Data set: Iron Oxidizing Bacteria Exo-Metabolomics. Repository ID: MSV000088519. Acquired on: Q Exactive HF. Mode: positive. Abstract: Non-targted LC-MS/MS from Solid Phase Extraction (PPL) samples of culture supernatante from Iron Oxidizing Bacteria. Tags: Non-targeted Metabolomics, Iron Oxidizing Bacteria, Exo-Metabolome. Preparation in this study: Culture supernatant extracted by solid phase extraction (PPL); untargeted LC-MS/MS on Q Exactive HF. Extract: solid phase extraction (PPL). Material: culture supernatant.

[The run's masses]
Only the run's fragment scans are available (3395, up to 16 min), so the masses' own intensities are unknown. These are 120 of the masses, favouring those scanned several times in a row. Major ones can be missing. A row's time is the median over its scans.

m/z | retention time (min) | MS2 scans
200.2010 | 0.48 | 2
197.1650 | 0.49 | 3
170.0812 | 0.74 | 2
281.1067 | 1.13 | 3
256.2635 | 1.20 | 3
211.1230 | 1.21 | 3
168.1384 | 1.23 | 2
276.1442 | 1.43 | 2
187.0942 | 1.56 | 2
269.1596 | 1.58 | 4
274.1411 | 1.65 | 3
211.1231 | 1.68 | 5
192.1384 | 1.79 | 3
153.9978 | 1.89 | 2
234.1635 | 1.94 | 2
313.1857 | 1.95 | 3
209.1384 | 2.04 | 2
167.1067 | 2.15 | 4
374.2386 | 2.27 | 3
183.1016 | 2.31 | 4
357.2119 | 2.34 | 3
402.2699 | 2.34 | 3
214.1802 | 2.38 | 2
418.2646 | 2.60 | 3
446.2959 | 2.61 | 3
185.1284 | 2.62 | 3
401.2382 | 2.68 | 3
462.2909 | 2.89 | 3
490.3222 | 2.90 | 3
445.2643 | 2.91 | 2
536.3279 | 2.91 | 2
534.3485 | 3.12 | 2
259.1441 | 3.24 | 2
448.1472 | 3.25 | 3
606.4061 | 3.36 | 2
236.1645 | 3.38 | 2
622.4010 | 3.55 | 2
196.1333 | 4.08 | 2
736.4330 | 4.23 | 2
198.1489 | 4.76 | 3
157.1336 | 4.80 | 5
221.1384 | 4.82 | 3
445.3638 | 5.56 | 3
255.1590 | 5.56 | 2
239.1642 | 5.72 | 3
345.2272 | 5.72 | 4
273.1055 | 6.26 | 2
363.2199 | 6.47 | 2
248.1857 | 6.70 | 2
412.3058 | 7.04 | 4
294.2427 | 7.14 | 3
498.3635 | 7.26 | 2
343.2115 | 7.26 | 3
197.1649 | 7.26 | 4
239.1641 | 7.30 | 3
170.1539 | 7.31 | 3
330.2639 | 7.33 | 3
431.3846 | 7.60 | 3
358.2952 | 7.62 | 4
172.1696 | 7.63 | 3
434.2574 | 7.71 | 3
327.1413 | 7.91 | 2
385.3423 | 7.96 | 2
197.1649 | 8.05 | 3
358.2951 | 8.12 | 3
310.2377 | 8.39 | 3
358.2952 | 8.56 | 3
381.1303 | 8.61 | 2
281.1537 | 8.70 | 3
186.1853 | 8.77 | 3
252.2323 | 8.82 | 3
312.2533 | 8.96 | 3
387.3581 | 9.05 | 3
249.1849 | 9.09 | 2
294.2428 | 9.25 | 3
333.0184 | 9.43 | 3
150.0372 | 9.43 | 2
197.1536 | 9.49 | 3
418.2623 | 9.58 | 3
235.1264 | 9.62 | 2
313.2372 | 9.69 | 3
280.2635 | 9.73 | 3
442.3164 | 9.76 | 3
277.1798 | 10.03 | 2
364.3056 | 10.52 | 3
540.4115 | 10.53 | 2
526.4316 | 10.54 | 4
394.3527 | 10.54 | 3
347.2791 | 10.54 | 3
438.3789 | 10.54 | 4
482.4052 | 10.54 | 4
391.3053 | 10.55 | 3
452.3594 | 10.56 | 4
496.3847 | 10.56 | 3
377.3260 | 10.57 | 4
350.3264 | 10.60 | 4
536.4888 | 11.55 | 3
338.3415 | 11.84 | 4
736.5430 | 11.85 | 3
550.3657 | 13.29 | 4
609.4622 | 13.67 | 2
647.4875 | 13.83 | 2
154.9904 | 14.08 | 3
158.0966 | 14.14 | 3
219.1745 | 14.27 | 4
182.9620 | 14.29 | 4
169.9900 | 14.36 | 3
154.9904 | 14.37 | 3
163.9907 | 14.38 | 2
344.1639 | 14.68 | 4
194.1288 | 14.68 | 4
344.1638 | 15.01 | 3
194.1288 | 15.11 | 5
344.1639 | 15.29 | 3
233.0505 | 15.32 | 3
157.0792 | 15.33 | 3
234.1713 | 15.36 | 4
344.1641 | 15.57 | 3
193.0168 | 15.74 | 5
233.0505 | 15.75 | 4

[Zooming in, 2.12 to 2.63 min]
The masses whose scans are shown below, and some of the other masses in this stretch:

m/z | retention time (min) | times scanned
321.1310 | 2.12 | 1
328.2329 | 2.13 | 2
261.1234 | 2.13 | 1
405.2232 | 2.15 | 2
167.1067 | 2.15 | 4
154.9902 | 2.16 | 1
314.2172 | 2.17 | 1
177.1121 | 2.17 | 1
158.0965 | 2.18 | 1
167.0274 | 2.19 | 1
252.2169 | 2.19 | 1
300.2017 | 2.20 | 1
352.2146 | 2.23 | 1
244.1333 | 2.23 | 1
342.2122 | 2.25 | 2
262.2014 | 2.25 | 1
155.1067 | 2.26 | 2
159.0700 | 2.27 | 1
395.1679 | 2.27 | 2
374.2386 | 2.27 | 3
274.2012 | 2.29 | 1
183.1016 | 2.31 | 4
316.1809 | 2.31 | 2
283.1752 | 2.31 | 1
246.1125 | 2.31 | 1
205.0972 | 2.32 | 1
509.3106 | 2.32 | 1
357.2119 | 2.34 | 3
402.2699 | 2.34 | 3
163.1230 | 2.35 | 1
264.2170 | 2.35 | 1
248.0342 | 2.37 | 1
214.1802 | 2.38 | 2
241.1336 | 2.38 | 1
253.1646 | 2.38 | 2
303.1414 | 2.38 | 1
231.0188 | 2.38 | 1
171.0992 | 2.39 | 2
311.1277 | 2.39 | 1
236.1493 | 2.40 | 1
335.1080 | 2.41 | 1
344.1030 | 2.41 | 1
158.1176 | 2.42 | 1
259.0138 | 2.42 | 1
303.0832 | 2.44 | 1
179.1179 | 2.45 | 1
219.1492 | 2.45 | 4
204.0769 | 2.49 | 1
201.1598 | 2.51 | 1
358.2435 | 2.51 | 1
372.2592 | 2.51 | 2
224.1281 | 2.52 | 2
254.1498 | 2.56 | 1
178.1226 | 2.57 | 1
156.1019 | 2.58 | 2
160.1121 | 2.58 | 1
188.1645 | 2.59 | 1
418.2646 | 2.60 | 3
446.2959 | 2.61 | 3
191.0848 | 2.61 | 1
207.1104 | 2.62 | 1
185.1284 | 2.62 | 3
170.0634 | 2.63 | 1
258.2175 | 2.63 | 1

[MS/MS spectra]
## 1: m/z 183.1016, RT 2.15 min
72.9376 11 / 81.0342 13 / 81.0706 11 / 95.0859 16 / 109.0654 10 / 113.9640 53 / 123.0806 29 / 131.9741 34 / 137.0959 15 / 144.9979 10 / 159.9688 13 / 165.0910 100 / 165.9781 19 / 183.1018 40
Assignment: C10H15O3+; most likely C10H14O3 as [M+H]+. No structure assigned.
Peaks:
81.0342 C5H5O+
81.0706 C6H9+
95.0859 C7H11+ (C3H4O3 lost)
109.0654 C7H9O+ (C3H6O2 lost)
123.0806 C8H11O+ (C2H4O2 lost)
137.0959 C9H13O+ (CH2O2 lost)
165.0910 C10H13O2+ (H2O lost)
183.1018 C10H15O3+ precursor

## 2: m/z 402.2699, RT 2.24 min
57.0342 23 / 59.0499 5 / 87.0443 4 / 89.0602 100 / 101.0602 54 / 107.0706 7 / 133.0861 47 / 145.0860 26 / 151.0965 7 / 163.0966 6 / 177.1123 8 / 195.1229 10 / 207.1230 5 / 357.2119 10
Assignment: C17H40NO9+; most likely C17H36O9 as [M+NH4]+. No structure assigned. A better scan would help confirm this.
Peaks:
57.0342 C3H5O+
59.0499 C3H7O+
87.0443 C4H7O2+
89.0602 C4H9O2+
101.0602 C5H9O2+
107.0706 C4H11O3+
133.0861 C6H13O3+
145.0860 C7H13O3+
151.0965 C6H15O4+
163.0966 C7H15O4+
177.1123 C8H17O4+
195.1229 C8H19O5+
207.1230 C9H19O5+
357.2119 C15H33O9+ (C2H7N lost)

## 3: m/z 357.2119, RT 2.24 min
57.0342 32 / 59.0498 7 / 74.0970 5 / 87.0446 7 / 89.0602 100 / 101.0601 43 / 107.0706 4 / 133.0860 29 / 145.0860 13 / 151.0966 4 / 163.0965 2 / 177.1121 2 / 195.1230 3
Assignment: C15H33O9+; most likely C15H32O9 as [M+H]+. No structure assigned.
Possible structures for C15H32O9 [M+H]+ (probability):
1,3-bis[2-[2-(2-hydroxyethoxy)ethoxy]ethoxy]propan-2-ol, OCCOCCOCCOCC(O)COCCOCCOCCO 16%
none of these 84%
Peaks:
57.0342 C3H5O+
59.0498 C3H7O+
87.0446 C4H7O2+
89.0602 C4H9O2+
101.0601 C5H9O2+
107.0706 C4H11O3+
133.0860 C6H13O3+
145.0860 C7H13O3+

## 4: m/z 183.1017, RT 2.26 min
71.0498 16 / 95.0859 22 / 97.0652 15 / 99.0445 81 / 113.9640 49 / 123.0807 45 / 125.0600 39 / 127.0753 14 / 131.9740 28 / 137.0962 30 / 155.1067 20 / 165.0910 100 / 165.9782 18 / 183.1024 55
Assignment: C10H15O3+; most likely C10H14O3 as [M+H]+. No structure assigned.
Peaks:
71.0498 C4H7O+
95.0859 C7H11+ (C3H4O3 lost)
97.0652 C6H9O+ (C4H6O2 lost)
99.0445 C5H7O2+ (C5H8O lost)
123.0807 C8H11O+ (C2H4O2 lost)
125.0600 C7H9O2+ (C3H6O lost)
127.0753 C7H11O2+ (C3H4O lost)
137.0962 C9H13O+ (CH2O2 lost)
155.1067 C9H15O2+ (CO lost)
165.0910 C10H13O2+ (H2O lost)
183.1024 C10H15O3+ precursor

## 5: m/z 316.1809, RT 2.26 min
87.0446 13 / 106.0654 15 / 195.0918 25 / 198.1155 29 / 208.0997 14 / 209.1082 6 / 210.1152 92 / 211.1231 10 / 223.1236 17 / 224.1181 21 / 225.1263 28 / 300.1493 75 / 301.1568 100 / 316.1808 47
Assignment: Tentative composition C21H22N3+.
Possible structures for C21H21N3 [M+H]+ (probability):
CC1=CC(=C(c2ccc(N)cc2)c2ccc(N)c(C)c2)C=CC1=N 27%
CN=C1C=CC(=C(c2ccc(N)cc2)c2ccc(NC)cc2)C=C1 4%
none of these 69%
Peaks:
106.0654 C7H8N+
195.0918 C13H11N2+
198.1155 C13H14N2+•
208.0997 C14H12N2+•
209.1082 C14H13N2+
210.1152 C14H14N2+•
211.1231 C14H15N2+
223.1236 C15H15N2+ (C6H7N lost)
224.1181 C14H14N3+ (C7H8 lost)
225.1263 C14H15N3+•
316.1808 C21H22N3+ precursor

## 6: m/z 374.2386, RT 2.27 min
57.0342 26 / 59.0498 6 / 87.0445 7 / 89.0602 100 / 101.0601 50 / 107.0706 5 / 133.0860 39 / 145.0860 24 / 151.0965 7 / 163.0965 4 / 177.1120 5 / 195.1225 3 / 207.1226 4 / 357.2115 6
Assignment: Comes out with scan 3, and together they fit one molecule, C15H32O9, as [M+H]+ there and [M+NH4]+ here. [M+NH4]+ of C15H32O9; a weak lead is 1,3-bis[2-[2-(2-hydroxyethoxy)ethoxy]ethoxy]propan-2-ol, OCCOCCOCCOCC(O)COCCOCCOCCO or something close to it. Class: Glycerolipids.
Possible structures for C15H32O9 [M+NH4]+ (probability):
1,3-bis[2-[2-(2-hydroxyethoxy)ethoxy]ethoxy]propan-2-ol, OCCOCCOCCOCC(O)COCCOCCOCCO 32%
OCCOCCOCC(COCCOCCO)OCCOCCO 7%
OCCOCCOCCOCCOCCOCCOCC(O)CO 4%
none of these 57%
Peaks:
57.0342 C3H5O+
59.0498 C3H7O+
87.0445 C4H7O2+
89.0602 C4H9O2+
101.0601 C5H9O2+
107.0706 C4H11O3+
133.0860 C6H13O3+
145.0860 C7H13O3+
151.0965 C6H15O4+
163.0965 C7H15O4+
177.1120 C8H17O4+

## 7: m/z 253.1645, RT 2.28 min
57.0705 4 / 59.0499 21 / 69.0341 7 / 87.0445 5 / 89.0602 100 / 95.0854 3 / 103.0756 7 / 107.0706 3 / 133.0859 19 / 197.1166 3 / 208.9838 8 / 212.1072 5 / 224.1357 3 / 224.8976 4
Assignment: C11H25O6+; most likely C11H24O6 as [M+H]+. No structure assigned. Class: Organooxygen compounds.
Peaks:
57.0705 C4H9+
59.0499 C3H7O+
69.0341 C4H5O+
87.0445 C4H7O2+
89.0602 C4H9O2+
103.0756 C5H11O2+
133.0859 C6H13O3+

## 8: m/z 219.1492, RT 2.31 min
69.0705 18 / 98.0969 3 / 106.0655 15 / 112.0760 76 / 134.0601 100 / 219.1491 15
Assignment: C13H19N2O+; most likely C13H18N2O as [M+H]+. No structure assigned.
Possible structures for C13H18N2O [M+H]+ (probability):
N-methyl-N-phenylpiperidine-1-carboxamide, CN(C(=O)N1CCCCC1)c1ccccc1 17%
none of these 83%
Peaks:
69.0705 C5H9+
106.0655 C7H8N+
112.0760 C6H10NO+
134.0601 C8H8NO+ (C5H11N lost)
219.1491 C13H19N2O+ precursor

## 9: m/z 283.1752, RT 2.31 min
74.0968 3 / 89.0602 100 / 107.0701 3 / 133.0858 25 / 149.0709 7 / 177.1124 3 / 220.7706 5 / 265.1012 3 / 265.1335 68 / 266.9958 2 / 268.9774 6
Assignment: [M+H]+ of C12H26O7; a weak lead is Hexaethylene glycol, OCCOCCOCCOCCOCCOCCO or something close to it.
Possible structures for C12H26O7 [M+H]+ (probability):
Hexaethylene glycol, OCCOCCOCCOCCOCCOCCO 44%
none of these 56%
Peaks:
89.0602 C4H9O2+
133.0858 C6H13O3+

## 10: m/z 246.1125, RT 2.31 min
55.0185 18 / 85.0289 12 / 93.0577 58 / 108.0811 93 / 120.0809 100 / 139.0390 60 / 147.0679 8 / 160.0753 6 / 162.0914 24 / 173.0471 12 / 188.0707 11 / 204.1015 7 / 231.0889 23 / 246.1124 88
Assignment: The ion is C14H16NO3+.
Peaks:
55.0185 C3H3O+
85.0289 C4H5O2+
93.0577 C6H7N+•
108.0811 C7H10N+
120.0809 C8H10N+
139.0390 C7H7O3+
160.0753 C10H10NO+ (C4H6O2 lost)
162.0914 C10H12NO+ (C4H4O2 lost)
173.0471 C10H7NO2+•
188.0707 C11H10NO2+ (C3H6O lost)
231.0889 C13H13NO3+•
246.1124 C14H16NO3+ precursor

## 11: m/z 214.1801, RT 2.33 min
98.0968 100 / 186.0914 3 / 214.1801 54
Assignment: C12H24NO2+; most likely C12H23NO2 as [M+H]+. No structure assigned.
Peaks:
98.0968 C6H12N+
214.1801 C12H24NO2+ precursor

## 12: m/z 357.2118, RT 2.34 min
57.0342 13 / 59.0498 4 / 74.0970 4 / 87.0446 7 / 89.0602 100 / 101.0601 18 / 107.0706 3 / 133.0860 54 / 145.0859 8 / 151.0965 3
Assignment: Appears at about the same time as scan 6, and together they fit one molecule, C15H32O9, as [M+NH4]+ there and [M+H]+ here. That would make the ion C15H33O9+.
Possible structures for C15H32O9 [M+H]+ (probability):
1,3-bis[2-[2-(2-hydroxyethoxy)ethoxy]ethoxy]propan-2-ol, OCCOCCOCCOCC(O)COCCOCCOCCO 16%
none of these 84%
Peaks:
57.0342 C3H5O+
87.0446 C4H7O2+
89.0602 C4H9O2+
101.0601 C5H9O2+
133.0860 C6H13O3+
145.0859 C7H13O3+

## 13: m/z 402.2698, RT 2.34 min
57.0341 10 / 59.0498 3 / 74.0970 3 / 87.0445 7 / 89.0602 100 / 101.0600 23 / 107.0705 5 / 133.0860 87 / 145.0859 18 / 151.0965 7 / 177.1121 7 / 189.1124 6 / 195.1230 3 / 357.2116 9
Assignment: C17H40NO9+; most likely C17H36O9 as [M+NH4]+. No structure assigned.
Peaks:
57.0341 C3H5O+
87.0445 C4H7O2+
89.0602 C4H9O2+
101.0600 C5H9O2+
107.0705 C4H11O3+
133.0860 C6H13O3+
145.0859 C7H13O3+
151.0965 C6H15O4+
177.1121 C8H17O4+
189.1124 C9H17O4+

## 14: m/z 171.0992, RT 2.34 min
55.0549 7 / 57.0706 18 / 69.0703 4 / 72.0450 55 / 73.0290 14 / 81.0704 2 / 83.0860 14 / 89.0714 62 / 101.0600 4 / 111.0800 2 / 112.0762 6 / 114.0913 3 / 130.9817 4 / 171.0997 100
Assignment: Fragments with one fitting formula: 112.0762 C6H10NO+, 101.0600 C5H9O2+. No confident formula. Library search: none.

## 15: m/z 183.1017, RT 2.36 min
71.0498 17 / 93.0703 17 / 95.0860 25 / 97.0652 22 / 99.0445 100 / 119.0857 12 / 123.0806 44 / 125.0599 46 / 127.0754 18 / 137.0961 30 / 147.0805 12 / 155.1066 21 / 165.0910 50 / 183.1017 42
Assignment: The ion is C10H15O3+.
Peaks:
71.0498 C4H7O+
93.0703 C7H9+ (C3H6O3 lost)
95.0860 C7H11+ (C3H4O3 lost)
97.0652 C6H9O+ (C4H6O2 lost)
99.0445 C5H7O2+ (C5H8O lost)
119.0857 C9H11+ (CH2O2 + H2O lost)
123.0806 C8H11O+ (C2H4O2 lost)
125.0599 C7H9O2+ (C3H6O lost)
127.0754 C7H11O2+ (C3H4O lost)
137.0961 C9H13O+ (CH2O2 lost)
147.0805 C10H11O+ (2 H2O lost)
155.1066 C9H15O2+ (CO lost)
165.0910 C10H13O2+ (H2O lost)
183.1017 C10H15O3+ precursor

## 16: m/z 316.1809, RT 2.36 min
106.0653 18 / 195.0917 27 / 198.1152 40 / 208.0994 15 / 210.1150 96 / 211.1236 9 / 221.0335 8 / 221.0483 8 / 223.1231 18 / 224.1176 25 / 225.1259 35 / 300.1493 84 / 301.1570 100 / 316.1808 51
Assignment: Tentative composition C21H22N3+.
Possible structures for C21H21N3 [M+H]+ (probability):
CC1=CC(=C(c2ccc(N)cc2)c2ccc(N)c(C)c2)C=CC1=N 27%
CN=C1C=CC(=C(c2ccc(N)cc2)c2ccc(NC)cc2)C=C1 4%
none of these 69%
Peaks:
106.0653 C7H8N+
195.0917 C13H11N2+
198.1152 C13H14N2+•
208.0994 C14H12N2+•
210.1150 C14H14N2+•
211.1236 C14H15N2+
223.1231 C15H15N2+ (C6H7N lost)
225.1259 C14H15N3+•
316.1808 C21H22N3+ precursor

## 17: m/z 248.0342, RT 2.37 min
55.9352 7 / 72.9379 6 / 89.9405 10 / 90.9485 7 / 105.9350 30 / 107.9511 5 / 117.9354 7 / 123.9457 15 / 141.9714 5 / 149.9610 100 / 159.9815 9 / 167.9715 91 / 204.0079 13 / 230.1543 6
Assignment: Reads as inorganic or metal-containing ion.

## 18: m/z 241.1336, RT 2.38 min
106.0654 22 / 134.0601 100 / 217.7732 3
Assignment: C15H17N2O+; most likely C15H16N2O as [M+H]+. No structure assigned.
Possible structures for C15H16N2O [M+H]+ (probability):
1,3-Dimethyl-1,3-diphenylurea, CN(C(=O)N(C)c1ccccc1)c1ccccc1 37%
none of these 63%
Peaks:
106.0654 C7H8N+
134.0601 C8H8NO+

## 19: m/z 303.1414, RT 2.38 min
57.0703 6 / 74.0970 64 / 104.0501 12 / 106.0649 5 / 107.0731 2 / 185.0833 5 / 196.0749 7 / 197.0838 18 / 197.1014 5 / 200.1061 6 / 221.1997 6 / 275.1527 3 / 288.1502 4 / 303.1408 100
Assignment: Fragments with one fitting formula: 104.0501 C7H6N+, 74.0970 C4H12N+, 57.0703 C4H9+. No confident formula. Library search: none.

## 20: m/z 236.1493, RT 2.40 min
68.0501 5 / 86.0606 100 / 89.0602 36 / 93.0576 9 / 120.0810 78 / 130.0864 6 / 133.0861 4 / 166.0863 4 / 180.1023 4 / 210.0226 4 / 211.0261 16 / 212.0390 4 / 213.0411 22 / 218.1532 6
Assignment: Tentative composition C10H22NO5+.
Possible structures for C10H21NO5 [M+H]+ (probability):
N-[2-[2-[2-(2-hydroxyethoxy)ethoxy]ethoxy]ethyl]acetamide, CC(=O)NCCOCCOCCOCCO 15%
1,5,8,11,14-pentaoxa-2-azacyclohexadecane, C1COCCOCCOCCOCCON1 3%
none of these 82%
Peaks:
68.0501 C4H6N+
86.0606 C4H8NO+
89.0602 C4H9O2+
120.0810 C8H10N+
130.0864 C6H12NO2+
133.0861 C6H13O3+

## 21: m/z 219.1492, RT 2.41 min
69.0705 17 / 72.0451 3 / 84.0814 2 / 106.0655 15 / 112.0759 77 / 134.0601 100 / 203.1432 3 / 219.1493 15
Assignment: C13H19N2O+; most likely C13H18N2O as [M+H]+. No structure assigned.
Possible structures for C13H18N2O [M+H]+ (probability):
N-methyl-N-phenylpiperidine-1-carboxamide, CN(C(=O)N1CCCCC1)c1ccccc1 17%
none of these 83%
Peaks:
69.0705 C5H9+
106.0655 C7H8N+
112.0759 C6H10NO+
134.0601 C8H8NO+ (C5H11N lost)
219.1493 C13H19N2O+ precursor

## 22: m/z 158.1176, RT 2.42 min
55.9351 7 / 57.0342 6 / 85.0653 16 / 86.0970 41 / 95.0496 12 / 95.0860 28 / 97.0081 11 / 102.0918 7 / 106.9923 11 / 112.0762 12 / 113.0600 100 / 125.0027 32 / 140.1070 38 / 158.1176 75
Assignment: The ion is C8H16NO2+.
Peaks:
57.0342 C3H5O+
85.0653 C5H9O+ (C3H7NO lost)
86.0970 C5H12N+ (C3H4O2 lost)
95.0496 C6H7O+
95.0860 C7H11+ (CH5NO2 lost)
102.0918 C5H12NO+ (C3H4O lost)
112.0762 C6H10NO+ (C2H6O lost)
113.0600 C6H9O2+ (C2H7N lost)
140.1070 C8H14NO+ (H2O lost)
158.1176 C8H16NO2+ precursor

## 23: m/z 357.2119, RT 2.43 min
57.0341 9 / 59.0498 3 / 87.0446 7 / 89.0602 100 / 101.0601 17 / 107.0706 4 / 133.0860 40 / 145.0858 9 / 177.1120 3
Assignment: Appears at about the same time as scan 6, and together they fit one molecule, C15H32O9, as [M+NH4]+ there and [M+H]+ here. That would make the ion C15H33O9+.
Possible structures for C15H32O9 [M+H]+ (probability):
1,3-bis[2-[2-(2-hydroxyethoxy)ethoxy]ethoxy]propan-2-ol, OCCOCCOCCOCC(O)COCCOCCOCCO 10%
OCCOCCOCCOCCOCC(O)COCCOCCO (in silico) 7%
none of these 83%
Peaks:
57.0341 C3H5O+
87.0446 C4H7O2+
89.0602 C4H9O2+
101.0601 C5H9O2+
107.0706 C4H11O3+
133.0860 C6H13O3+
145.0858 C7H13O3+

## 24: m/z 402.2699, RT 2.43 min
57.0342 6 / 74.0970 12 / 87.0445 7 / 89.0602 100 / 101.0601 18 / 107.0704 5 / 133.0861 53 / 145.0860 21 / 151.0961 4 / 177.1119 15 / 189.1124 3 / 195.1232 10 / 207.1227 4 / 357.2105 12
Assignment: C17H40NO9+; most likely C17H36O9 as [M+NH4]+. No structure assigned.
Peaks:
57.0342 C3H5O+
87.0445 C4H7O2+
89.0602 C4H9O2+
101.0601 C5H9O2+
107.0704 C4H11O3+
133.0861 C6H13O3+
145.0860 C7H13O3+
177.1119 C8H17O4+
195.1232 C8H19O5+

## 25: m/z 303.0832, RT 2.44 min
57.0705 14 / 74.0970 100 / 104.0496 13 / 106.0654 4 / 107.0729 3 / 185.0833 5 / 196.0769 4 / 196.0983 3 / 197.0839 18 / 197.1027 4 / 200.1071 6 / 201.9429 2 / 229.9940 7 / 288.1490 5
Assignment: Fragments with one fitting formula: 74.0970 C4H12N+, 57.0705 C4H9+. No confident formula. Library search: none.

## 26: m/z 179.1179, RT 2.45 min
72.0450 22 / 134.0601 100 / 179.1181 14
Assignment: The ion is C10H15N2O+.
Peaks:
72.0450 C3H6NO+
134.0601 C8H8NO+ (C2H7N lost)
179.1181 C10H15N2O+ precursor

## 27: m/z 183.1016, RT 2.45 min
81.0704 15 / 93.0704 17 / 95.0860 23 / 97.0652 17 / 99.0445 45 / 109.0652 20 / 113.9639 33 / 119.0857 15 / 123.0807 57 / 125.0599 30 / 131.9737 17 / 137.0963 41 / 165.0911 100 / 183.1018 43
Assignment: The ion is C10H15O3+.
Peaks:
81.0704 C6H9+
93.0704 C7H9+ (C3H6O3 lost)
95.0860 C7H11+ (C3H4O3 lost)
97.0652 C6H9O+ (C4H6O2 lost)
99.0445 C5H7O2+ (C5H8O lost)
109.0652 C7H9O+ (C3H6O2 lost)
119.0857 C9H11+ (CH2O2 + H2O lost)
123.0807 C8H11O+ (C2H4O2 lost)
125.0599 C7H9O2+ (C3H6O lost)
137.0963 C9H13O+ (CH2O2 lost)
165.0911 C10H13O2+ (H2O lost)
183.1018 C10H15O3+ precursor

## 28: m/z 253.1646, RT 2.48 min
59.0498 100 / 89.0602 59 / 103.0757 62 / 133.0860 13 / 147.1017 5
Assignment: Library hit: 2,5,8,11,14-Pentaoxahexadecan-16-ol; C11H24O6; [M+H]+; COCCOCCOCCOCCOCCO.
Peaks:
59.0498 C3H7O+
89.0602 C4H9O2+
103.0757 C5H11O2+ (piece *CCOCCOC)
133.0860 C6H13O3+
147.1017 C7H15O3+ (piece *CCOCCOCCOC)

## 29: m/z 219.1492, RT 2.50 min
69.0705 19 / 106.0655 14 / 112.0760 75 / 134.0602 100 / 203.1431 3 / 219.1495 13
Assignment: C13H19N2O+; most likely C13H18N2O as [M+H]+. No structure assigned.
Possible structures for C13H18N2O [M+H]+ (probability):
N-methyl-N-phenylpiperidine-1-carboxamide, CN(C(=O)N1CCCCC1)c1ccccc1 17%
none of these 83%
Peaks:
69.0705 C5H9+
106.0655 C7H8N+
112.0760 C6H10NO+
134.0602 C8H8NO+ (C5H11N lost)
219.1495 C13H19N2O+ precursor

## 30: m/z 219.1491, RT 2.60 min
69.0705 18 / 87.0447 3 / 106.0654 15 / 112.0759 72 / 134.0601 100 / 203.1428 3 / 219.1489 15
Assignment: C13H19N2O+; most likely C13H18N2O as [M+H]+. No structure assigned.
Possible structures for C13H18N2O [M+H]+ (probability):
N-methyl-N-phenylpiperidine-1-carboxamide, CN(C(=O)N1CCCCC1)c1ccccc1 17%
none of these 83%
Peaks:
69.0705 C5H9+
106.0654 C7H8N+
112.0759 C6H10NO+
134.0601 C8H8NO+ (C5H11N lost)
219.1489 C13H19N2O+ precursor

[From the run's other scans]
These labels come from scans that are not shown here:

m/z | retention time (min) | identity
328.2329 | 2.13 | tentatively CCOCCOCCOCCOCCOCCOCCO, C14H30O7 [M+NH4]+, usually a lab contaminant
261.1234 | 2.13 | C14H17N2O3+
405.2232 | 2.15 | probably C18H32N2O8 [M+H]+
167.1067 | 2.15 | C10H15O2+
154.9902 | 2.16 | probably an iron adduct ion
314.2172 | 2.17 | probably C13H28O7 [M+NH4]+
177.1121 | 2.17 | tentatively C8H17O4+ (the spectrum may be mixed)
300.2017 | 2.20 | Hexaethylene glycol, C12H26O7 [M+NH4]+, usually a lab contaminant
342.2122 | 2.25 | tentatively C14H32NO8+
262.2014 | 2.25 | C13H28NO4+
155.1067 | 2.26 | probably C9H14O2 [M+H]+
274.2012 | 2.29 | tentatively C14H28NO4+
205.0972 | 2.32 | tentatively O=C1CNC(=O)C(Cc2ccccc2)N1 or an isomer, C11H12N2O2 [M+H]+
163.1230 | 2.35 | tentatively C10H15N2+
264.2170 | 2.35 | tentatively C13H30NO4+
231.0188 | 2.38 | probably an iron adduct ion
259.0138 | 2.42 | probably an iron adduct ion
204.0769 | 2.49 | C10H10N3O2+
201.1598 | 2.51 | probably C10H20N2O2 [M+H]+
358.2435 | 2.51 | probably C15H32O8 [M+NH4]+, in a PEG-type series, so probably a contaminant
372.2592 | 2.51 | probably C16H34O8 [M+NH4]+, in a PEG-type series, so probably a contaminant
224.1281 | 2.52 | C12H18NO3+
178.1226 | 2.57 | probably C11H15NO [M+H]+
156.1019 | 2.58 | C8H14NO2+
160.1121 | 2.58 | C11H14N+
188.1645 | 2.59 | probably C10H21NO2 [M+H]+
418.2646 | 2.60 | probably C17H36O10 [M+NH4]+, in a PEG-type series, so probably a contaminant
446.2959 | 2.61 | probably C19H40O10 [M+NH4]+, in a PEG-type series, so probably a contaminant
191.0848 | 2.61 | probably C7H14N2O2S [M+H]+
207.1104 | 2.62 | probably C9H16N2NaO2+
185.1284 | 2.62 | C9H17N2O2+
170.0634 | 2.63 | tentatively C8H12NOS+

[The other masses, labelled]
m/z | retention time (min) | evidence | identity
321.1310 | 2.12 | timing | probably [M+K]+ of the molecule that gives 300.2017 (Hexaethylene glycol), usually a lab contaminant
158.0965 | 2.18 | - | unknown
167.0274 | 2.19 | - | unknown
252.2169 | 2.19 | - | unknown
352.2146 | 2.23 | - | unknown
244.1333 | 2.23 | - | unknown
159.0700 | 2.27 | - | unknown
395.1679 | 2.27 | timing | probably [M+K]+ of the molecule that gives 374.2386 (C15H32O9), usually a lab contaminant
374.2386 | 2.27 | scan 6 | tentatively 1,3-bis[2-[2-(2-hydroxyethoxy)ethoxy]ethoxy]propan-2-ol or an isomer, C15H32O9 [M+NH4]+, usually a lab contaminant
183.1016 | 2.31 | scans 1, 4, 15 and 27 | probably C10H14O3 [M+H]+
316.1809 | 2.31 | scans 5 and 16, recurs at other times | tentatively C21H22N3+ (perhaps background, or a peak's tail)
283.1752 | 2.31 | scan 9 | tentatively Hexaethylene glycol or an isomer, C12H26O7 [M+H]+, usually a lab contaminant
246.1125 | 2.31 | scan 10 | C14H16NO3+
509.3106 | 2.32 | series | likely a PEG-type polymer or detergent, in a series with steps of C2H4O
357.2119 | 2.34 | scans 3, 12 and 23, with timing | probably [M+H]+ of the molecule that gives 374.2386 (C15H32O9), usually a lab contaminant
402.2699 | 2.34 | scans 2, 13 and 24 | probably C17H36O9 [M+NH4]+, in a PEG-type series, so probably a contaminant
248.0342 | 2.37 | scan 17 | probably an inorganic or metal-containing ion
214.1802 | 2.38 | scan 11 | probably C12H23NO2 [M+H]+
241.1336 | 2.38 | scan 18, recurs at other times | probably C15H16N2O [M+H]+ (perhaps background, or a peak's tail)
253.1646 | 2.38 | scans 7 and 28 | putatively 2,5,8,11,14-Pentaoxahexadecan-16-ol, C11H24O6 [M+H]+, usually a lab contaminant
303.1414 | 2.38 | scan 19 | unknown
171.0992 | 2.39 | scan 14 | unknown
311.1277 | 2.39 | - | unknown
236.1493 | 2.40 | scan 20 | tentatively C10H22NO5+
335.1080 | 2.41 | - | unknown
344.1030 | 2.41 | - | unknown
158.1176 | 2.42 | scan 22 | C8H16NO2+
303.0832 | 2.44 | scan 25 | unknown
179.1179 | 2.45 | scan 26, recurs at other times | C10H15N2O+ (perhaps background, or a peak's tail)
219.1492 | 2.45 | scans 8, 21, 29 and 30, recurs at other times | probably C13H18N2O [M+H]+ (perhaps background, or a peak's tail)
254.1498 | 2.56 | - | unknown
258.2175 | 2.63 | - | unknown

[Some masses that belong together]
- At 2.20 min, 2 masses probably come from one molecule, Hexaethylene glycol (C12H26O7), usually a lab contaminant: 300.2017 [M+NH4]+ and 321.1310 [M+K]+.
- At 2.27 min, 3 masses probably come from one molecule, tentatively 1,3-bis[2-[2-(2-hydroxyethoxy)ethoxy]ethoxy]propan-2-ol or an isomer (C15H32O9), usually a lab contaminant: 374.2386 [M+NH4]+, 357.2119 [M+H]+ and 395.1679 [M+K]+.